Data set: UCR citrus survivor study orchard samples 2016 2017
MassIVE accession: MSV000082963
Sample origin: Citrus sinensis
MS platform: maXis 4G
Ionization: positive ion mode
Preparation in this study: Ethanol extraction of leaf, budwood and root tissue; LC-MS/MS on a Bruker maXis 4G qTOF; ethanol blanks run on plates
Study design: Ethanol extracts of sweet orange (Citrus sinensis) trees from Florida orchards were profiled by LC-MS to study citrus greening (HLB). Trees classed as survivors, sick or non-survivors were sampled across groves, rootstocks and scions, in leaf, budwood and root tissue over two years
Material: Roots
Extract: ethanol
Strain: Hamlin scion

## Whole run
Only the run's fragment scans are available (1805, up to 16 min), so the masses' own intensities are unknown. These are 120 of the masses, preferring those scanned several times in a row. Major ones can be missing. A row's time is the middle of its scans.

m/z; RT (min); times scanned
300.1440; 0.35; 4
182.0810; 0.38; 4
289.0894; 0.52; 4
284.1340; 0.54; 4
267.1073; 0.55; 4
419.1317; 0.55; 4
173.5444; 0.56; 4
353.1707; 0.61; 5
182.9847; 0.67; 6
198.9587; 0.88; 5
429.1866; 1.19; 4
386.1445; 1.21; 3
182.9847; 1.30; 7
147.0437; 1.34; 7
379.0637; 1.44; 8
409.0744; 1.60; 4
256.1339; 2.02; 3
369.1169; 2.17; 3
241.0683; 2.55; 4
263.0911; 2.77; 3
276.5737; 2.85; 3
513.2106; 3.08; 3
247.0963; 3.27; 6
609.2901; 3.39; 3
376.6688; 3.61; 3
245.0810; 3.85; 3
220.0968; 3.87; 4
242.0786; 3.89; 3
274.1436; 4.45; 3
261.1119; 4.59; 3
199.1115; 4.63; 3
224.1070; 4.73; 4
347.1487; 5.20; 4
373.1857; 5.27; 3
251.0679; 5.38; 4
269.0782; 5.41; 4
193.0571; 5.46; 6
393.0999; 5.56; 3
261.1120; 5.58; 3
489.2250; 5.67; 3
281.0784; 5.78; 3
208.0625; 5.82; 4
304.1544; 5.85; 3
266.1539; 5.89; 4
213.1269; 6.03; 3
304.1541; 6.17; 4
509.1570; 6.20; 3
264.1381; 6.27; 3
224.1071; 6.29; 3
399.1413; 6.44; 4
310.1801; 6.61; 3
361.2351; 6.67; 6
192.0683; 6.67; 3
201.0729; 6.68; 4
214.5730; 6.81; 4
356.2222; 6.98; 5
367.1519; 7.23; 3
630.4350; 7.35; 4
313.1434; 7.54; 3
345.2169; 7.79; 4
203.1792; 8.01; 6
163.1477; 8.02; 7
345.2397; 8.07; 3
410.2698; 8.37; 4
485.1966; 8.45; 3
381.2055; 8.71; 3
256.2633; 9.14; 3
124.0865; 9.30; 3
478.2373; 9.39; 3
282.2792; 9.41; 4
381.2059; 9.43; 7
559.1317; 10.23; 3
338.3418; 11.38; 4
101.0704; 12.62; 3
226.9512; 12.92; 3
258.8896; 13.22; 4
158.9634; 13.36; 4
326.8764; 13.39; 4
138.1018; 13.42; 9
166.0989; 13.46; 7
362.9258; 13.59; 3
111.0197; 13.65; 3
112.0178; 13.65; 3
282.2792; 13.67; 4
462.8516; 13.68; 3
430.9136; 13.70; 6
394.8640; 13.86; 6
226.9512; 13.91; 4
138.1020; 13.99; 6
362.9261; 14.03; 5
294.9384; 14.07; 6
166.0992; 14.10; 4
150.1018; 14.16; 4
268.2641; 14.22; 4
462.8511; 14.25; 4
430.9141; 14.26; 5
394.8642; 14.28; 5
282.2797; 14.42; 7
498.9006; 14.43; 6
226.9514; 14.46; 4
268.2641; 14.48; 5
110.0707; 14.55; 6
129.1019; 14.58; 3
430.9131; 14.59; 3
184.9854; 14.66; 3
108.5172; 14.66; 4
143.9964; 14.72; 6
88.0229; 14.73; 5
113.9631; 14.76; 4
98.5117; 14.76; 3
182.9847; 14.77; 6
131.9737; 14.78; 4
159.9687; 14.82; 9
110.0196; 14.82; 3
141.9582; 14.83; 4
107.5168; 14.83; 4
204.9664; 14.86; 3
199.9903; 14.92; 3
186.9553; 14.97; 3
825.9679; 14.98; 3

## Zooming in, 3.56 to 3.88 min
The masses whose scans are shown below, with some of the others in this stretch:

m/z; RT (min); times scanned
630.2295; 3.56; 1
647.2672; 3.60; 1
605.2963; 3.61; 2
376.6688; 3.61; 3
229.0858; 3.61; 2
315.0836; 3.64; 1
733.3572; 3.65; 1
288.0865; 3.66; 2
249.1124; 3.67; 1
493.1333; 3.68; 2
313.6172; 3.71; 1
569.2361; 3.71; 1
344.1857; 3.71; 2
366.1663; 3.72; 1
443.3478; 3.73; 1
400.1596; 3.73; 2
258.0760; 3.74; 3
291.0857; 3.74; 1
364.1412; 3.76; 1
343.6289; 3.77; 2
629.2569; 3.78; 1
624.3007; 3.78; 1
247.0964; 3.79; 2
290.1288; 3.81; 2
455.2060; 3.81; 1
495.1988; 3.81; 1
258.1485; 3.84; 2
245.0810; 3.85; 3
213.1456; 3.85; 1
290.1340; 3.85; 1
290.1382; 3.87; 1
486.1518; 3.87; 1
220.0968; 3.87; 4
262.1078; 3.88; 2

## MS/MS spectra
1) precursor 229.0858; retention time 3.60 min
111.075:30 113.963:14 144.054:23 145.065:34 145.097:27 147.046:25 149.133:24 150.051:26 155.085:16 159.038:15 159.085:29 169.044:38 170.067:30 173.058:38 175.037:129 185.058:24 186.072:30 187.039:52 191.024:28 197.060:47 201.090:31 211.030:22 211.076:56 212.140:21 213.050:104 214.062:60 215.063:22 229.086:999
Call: Ion formula C14H13O3+; adduct and structure open.

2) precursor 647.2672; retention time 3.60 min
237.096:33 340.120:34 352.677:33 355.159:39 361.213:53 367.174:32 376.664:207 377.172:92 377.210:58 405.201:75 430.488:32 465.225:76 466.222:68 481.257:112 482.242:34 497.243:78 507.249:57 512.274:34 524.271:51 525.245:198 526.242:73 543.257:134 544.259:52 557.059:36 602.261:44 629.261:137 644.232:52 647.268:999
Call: Ion formula probably C31H44NaO13+.
Peaks: 237.096 = C9H17O7+; 355.159 = C14H27O10+; 377.172 = C22H26NaO4+; 405.201 = C24H30NaO4+; 647.268 = C31H44NaO13+ (precursor)

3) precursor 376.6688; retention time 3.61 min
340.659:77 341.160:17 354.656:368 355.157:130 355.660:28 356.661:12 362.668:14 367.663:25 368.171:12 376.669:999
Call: Reads as inorganic or metal-containing ion. A better scan would help confirm this.

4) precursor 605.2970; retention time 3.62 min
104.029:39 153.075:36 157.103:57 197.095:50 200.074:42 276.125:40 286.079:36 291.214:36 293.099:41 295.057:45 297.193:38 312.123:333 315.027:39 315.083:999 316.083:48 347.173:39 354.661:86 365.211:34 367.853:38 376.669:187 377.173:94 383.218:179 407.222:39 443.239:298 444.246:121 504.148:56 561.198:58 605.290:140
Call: Ion formula probably C32H45O11+. A better scan would help confirm this.
Candidates for C32H44O11 [M+H]+, with the chance of each: CC(=O)OC1C(c2ccc(=O)oc2)C2(C)CCC3C(CCC4CC(OC5OC(CO)C(O)C(O)C5O)CCC43C)C23OC13: 14%; CC(=O)OC1CC2(O)C3CCC4=CC(OC5OC(CO)C(O)C(O)C5O)CCC4(C)C3CCC2(C)C1c1ccc(=O)oc1: 4%; something else: 82%
Peaks: 197.095 = C14H13O+; 293.099 = C15H17O6+; 295.057 = C17H11O5+; 315.083 = C17H15O6+; 383.218 = C24H31O4+; 443.239 = C26H35O6+; 605.290 = C32H45O11+ (precursor)

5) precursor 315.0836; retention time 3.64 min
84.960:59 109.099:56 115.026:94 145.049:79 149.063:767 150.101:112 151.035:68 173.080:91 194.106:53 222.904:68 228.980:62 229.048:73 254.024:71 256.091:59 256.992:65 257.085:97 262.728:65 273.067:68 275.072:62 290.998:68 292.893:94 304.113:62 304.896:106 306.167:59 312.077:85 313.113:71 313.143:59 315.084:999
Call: Ion formula probably C15H16NaO6+. Another ion of the same compound would help confirm this.

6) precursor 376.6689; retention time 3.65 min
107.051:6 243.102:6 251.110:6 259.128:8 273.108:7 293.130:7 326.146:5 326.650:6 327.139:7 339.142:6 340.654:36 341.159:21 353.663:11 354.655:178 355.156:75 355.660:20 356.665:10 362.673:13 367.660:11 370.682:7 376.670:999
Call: Reads as inorganic or metal-containing ion.

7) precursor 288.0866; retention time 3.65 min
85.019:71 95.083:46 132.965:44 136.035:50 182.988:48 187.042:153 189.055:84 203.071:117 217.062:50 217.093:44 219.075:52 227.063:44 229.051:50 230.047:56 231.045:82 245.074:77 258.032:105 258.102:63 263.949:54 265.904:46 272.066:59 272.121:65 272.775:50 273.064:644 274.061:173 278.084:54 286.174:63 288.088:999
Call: Ion C15H14NO5+, likely [M+H]+ of C15H13NO5; structure open. A better scan would help confirm this.
Candidates for C15H13NO5 [M+H]+, with the chance of each: Citrusinine II, COc1c(O)cc(O)c2c(=O)c3cccc(O)c3n(C)c12: 22%; COc1c(O)cc(OC)c2c(=O)c3cccc(O)c3[nH]c12 (in silico): 4%; something else: 74%
Peaks: 189.055 = C11H9O3+; 203.071 = C12H11O3+; 288.088 = C15H14NO5+ (precursor)

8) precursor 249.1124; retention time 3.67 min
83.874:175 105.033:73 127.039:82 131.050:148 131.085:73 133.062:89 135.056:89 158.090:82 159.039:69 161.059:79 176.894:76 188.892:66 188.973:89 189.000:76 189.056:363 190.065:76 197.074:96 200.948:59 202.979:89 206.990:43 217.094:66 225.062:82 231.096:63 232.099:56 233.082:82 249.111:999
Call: Ion C14H17O4+, likely [M+H]+ of C14H16O4; structure open.

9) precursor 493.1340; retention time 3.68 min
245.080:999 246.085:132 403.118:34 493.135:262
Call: Ion formula probably C23H25O12+.
Peaks: 245.080 = C14H13O4+; 493.135 = C23H25O12+ (precursor)

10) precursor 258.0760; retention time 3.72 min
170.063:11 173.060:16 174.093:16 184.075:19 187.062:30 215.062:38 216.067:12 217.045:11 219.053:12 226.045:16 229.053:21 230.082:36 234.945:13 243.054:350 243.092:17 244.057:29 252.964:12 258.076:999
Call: Ion formula probably C14H12NO4+. A better scan would help confirm this.
Peaks: 173.060 = C11H9O2+; 184.075 = C12H10NO+; 230.082 = C13H12NO3+; 258.076 = C14H12NO4+ (precursor)

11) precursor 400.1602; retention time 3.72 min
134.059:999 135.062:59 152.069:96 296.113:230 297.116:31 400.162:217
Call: Ion formula probably C18H26NO9+.
Candidates for C18H25NO9 [M+H]+, with the chance of each: CNc1ccccc1C(=O)OCC1OC(OC(C)(C)C(=O)O)C(O)C(O)C1O (in silico): 11%; something else: 89%
Peaks: 134.059 = C8H8NO+; 152.069 = C8H10NO2+; 296.113 = C14H18NO6+; 400.162 = C18H26NO9+ (precursor)

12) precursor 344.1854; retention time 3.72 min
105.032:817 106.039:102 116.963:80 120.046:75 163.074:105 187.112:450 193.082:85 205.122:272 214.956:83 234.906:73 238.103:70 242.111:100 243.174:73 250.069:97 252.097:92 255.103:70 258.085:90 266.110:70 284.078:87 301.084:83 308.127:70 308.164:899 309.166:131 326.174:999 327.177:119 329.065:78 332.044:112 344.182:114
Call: Ion formula C20H26NO4+; adduct and structure open. Class: Benzene and substituted derivatives.
Peaks: 105.032 = C7H5O+; 163.074 = C10H11O2+; 187.112 = C13H15O+; 205.122 = C13H17O2+; 243.174 = C17H23O+; 255.103 = C16H15O3+; 308.164 = C20H22NO2+; 326.174 = C20H24NO3+; 344.182 = C20H26NO4+ (precursor)

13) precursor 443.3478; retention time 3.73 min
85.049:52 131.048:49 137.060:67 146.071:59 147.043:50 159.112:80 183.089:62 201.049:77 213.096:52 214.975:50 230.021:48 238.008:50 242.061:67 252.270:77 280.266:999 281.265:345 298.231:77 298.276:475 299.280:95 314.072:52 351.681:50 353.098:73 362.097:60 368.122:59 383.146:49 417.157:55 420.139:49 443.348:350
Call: Ion C24H47N2O5+, likely [M+H]+ of C24H46N2O5; structure open.

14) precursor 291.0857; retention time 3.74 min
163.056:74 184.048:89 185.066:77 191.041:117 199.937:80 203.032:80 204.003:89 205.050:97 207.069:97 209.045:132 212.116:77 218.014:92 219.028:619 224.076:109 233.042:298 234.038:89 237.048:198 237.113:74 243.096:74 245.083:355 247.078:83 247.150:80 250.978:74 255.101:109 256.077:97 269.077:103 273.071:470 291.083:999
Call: Ion formula probably C15H15O6+.

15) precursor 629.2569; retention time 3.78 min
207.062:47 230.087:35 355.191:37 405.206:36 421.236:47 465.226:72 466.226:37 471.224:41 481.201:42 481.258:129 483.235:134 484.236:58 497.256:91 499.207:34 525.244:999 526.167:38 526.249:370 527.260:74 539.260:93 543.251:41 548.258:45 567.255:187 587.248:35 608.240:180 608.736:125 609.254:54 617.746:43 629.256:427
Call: Ion C31H42NaO12+, likely [M+Na]+ of C31H42O12; structure open.
Peaks: 207.062 = C9H12NaO4+; 471.224 = C23H35O10+; 497.256 = C29H37O7+; 543.251 = C28H40NaO9+; 567.255 = C30H40NaO9+; 629.256 = C31H42NaO12+ (precursor)

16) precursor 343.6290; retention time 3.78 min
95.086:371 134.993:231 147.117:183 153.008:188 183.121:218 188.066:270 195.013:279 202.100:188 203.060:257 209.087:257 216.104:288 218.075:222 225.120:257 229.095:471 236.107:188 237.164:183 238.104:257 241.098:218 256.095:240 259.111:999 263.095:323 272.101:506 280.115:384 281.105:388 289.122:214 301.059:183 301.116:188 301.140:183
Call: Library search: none. No formula scored well. By mass alone: 95.086 C7H11+.

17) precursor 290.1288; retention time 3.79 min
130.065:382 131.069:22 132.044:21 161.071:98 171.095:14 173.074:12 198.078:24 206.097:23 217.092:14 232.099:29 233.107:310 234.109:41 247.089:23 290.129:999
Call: Ion C18H16N3O+, likely [M+H]+ of C18H15N3O; structure open.
Peaks: 130.065 = C9H8N+; 132.044 = C8H6NO+; 161.071 = C9H9N2O+; 206.097 = C15H12N+; 233.107 = C16H13N2+; 290.129 = C18H16N3O+ (precursor)

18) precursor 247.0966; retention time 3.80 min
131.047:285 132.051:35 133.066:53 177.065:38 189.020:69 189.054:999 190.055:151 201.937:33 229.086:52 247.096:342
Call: [M+H]+ of C14H14O4; best candidate, uncertain: Diallyl phthalate, C=CCOC(=O)c1ccccc1C(=O)OCC=C. A better scan would help confirm this.
Candidates for C14H14O4 [M+H]+, with the chance of each: Diallyl phthalate, C=CCOC(=O)c1ccccc1C(=O)OCC=C: 52%; something else: 48%
Peaks: 133.066 = C9H9O+; 189.054 = C11H9O3+; 229.086 = C14H13O3+; 247.096 = C14H15O4+ (precursor)

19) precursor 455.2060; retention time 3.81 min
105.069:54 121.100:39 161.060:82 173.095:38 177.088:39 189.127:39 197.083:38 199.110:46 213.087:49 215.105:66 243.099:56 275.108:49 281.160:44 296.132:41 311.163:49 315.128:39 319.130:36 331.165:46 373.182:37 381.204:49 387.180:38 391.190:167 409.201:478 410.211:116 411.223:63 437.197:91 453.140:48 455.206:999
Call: Ion formula probably C26H31O7+.
Peaks: 105.069 = C8H9+; 121.100 = C9H13+; 161.060 = C10H9O2+; 173.095 = C12H13O+; 189.127 = C13H17O+; 199.110 = C14H15O+; 215.105 = C14H15O2+; 275.108 = C19H15O2+; 311.163 = C20H23O3+; 319.130 = C21H19O3+; 373.182 = C25H25O3+; 381.204 = C24H29O4+; 387.180 = C22H27O6+; 391.190 = C25H27O4+; 409.201 = C25H29O5+; 437.197 = C26H29O6+; 455.206 = C26H31O7+ (precursor)

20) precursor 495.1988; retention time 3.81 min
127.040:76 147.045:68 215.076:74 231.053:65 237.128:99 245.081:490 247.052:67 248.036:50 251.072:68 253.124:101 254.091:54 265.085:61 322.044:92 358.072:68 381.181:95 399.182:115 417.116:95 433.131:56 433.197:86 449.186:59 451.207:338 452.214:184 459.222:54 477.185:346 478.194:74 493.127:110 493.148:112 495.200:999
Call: Ion formula probably C26H32NaO8+.
Peaks: 127.040 = C6H7O3+; 215.076 = C6H15O8+; 237.128 = C17H17O+; 245.081 = C14H13O4+; 251.072 = C7H16NaO8+; 265.085 = C17H13O3+; 399.182 = C23H27O6+; 433.197 = C25H30NaO5+; 451.207 = C25H32NaO6+; 477.185 = C26H30NaO7+; 495.200 = C26H32NaO8+ (precursor)

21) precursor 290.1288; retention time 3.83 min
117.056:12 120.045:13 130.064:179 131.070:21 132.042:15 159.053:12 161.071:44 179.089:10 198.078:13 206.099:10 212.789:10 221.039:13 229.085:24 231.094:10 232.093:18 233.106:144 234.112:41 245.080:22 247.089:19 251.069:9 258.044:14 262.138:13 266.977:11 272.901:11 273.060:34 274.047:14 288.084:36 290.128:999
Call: Ion C18H16N3O+, likely [M+H]+ of C18H15N3O; structure open. A better scan would help confirm this.
Candidates for C18H15N3O [M+H]+, with the chance of each: 2-(1H-indol-3-ylmethyl)-3-methyl-2,7-naphthyridin-1-one, Cc1cc2ccncc2c(=O)n1Cc1c[nH]c2ccccc12: 15%; something else: 85%
Peaks: 120.045 = C7H6NO+; 130.064 = C9H8N+; 161.071 = C9H9N2O+; 233.106 = C16H13N2+; 290.128 = C18H16N3O+ (precursor)

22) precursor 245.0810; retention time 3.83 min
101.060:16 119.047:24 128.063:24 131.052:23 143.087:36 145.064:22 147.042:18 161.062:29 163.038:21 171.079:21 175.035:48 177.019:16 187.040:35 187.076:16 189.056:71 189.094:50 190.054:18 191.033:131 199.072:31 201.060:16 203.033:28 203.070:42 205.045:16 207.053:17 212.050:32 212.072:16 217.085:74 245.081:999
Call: Ion formula C14H13O4+; adduct and structure open.

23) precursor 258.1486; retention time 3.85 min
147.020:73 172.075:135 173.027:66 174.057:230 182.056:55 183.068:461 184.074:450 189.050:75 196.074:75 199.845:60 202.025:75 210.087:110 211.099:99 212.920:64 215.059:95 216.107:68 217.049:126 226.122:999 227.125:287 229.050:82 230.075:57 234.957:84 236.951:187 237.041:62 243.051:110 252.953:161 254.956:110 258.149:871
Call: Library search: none. Candidate ion formulas, none certain: C16H20NO2+ 0.57. The first would be C16H19NO2 as [M+H]+. Under C16H20NO2+: peaks explained: 226.122 C15H16NO+, 196.074 C13H10NO+, 172.075 C11H10NO+. Losses from the precursor: CH4O to 226.122.

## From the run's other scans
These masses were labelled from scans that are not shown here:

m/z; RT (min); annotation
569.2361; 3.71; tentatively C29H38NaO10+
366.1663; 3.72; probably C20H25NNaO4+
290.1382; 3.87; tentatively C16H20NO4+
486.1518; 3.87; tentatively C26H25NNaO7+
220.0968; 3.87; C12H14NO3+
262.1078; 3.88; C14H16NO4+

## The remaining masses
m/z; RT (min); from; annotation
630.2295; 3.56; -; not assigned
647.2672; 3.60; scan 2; tentatively C31H44NaO13+
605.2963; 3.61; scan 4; tentatively C32H45O11+
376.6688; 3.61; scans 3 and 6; probably an inorganic or metal-containing ion
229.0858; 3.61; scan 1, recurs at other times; probably C14H13O3+ (perhaps background, or a peak's tail)
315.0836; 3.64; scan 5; tentatively C15H16NaO6+
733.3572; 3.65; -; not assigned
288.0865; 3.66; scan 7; probably C15H13NO5 [M+H]+
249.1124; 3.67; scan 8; probably C14H16O4 [M+H]+
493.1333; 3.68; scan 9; tentatively C23H25O12+
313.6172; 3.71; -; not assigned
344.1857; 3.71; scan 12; C20H26NO4+
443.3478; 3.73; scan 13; probably C24H46N2O5 [M+H]+
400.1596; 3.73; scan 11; tentatively C18H26NO9+
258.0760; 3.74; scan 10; tentatively C14H12NO4+
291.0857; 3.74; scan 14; tentatively C15H15O6+
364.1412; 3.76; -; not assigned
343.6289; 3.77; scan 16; not assigned
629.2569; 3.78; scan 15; probably C31H42O12 [M+Na]+
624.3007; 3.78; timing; probably [M+NH4]+ of the molecule that gives 629.2569 (C31H42O12)
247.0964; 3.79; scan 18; tentatively Diallyl phthalate, C14H14O4 [M+H]+, usually a lab contaminant
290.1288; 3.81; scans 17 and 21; probably C18H15N3O [M+H]+
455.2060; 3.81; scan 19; tentatively C26H31O7+
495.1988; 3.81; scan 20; tentatively C26H32NaO8+
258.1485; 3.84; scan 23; not assigned
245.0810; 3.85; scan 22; probably C14H13O4+
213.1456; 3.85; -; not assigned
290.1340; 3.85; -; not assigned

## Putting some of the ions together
- At 3.78 min, 2 masses probably come from one molecule, C31H42O12: 629.2569 [M+Na]+ and 624.3007 [M+NH4]+.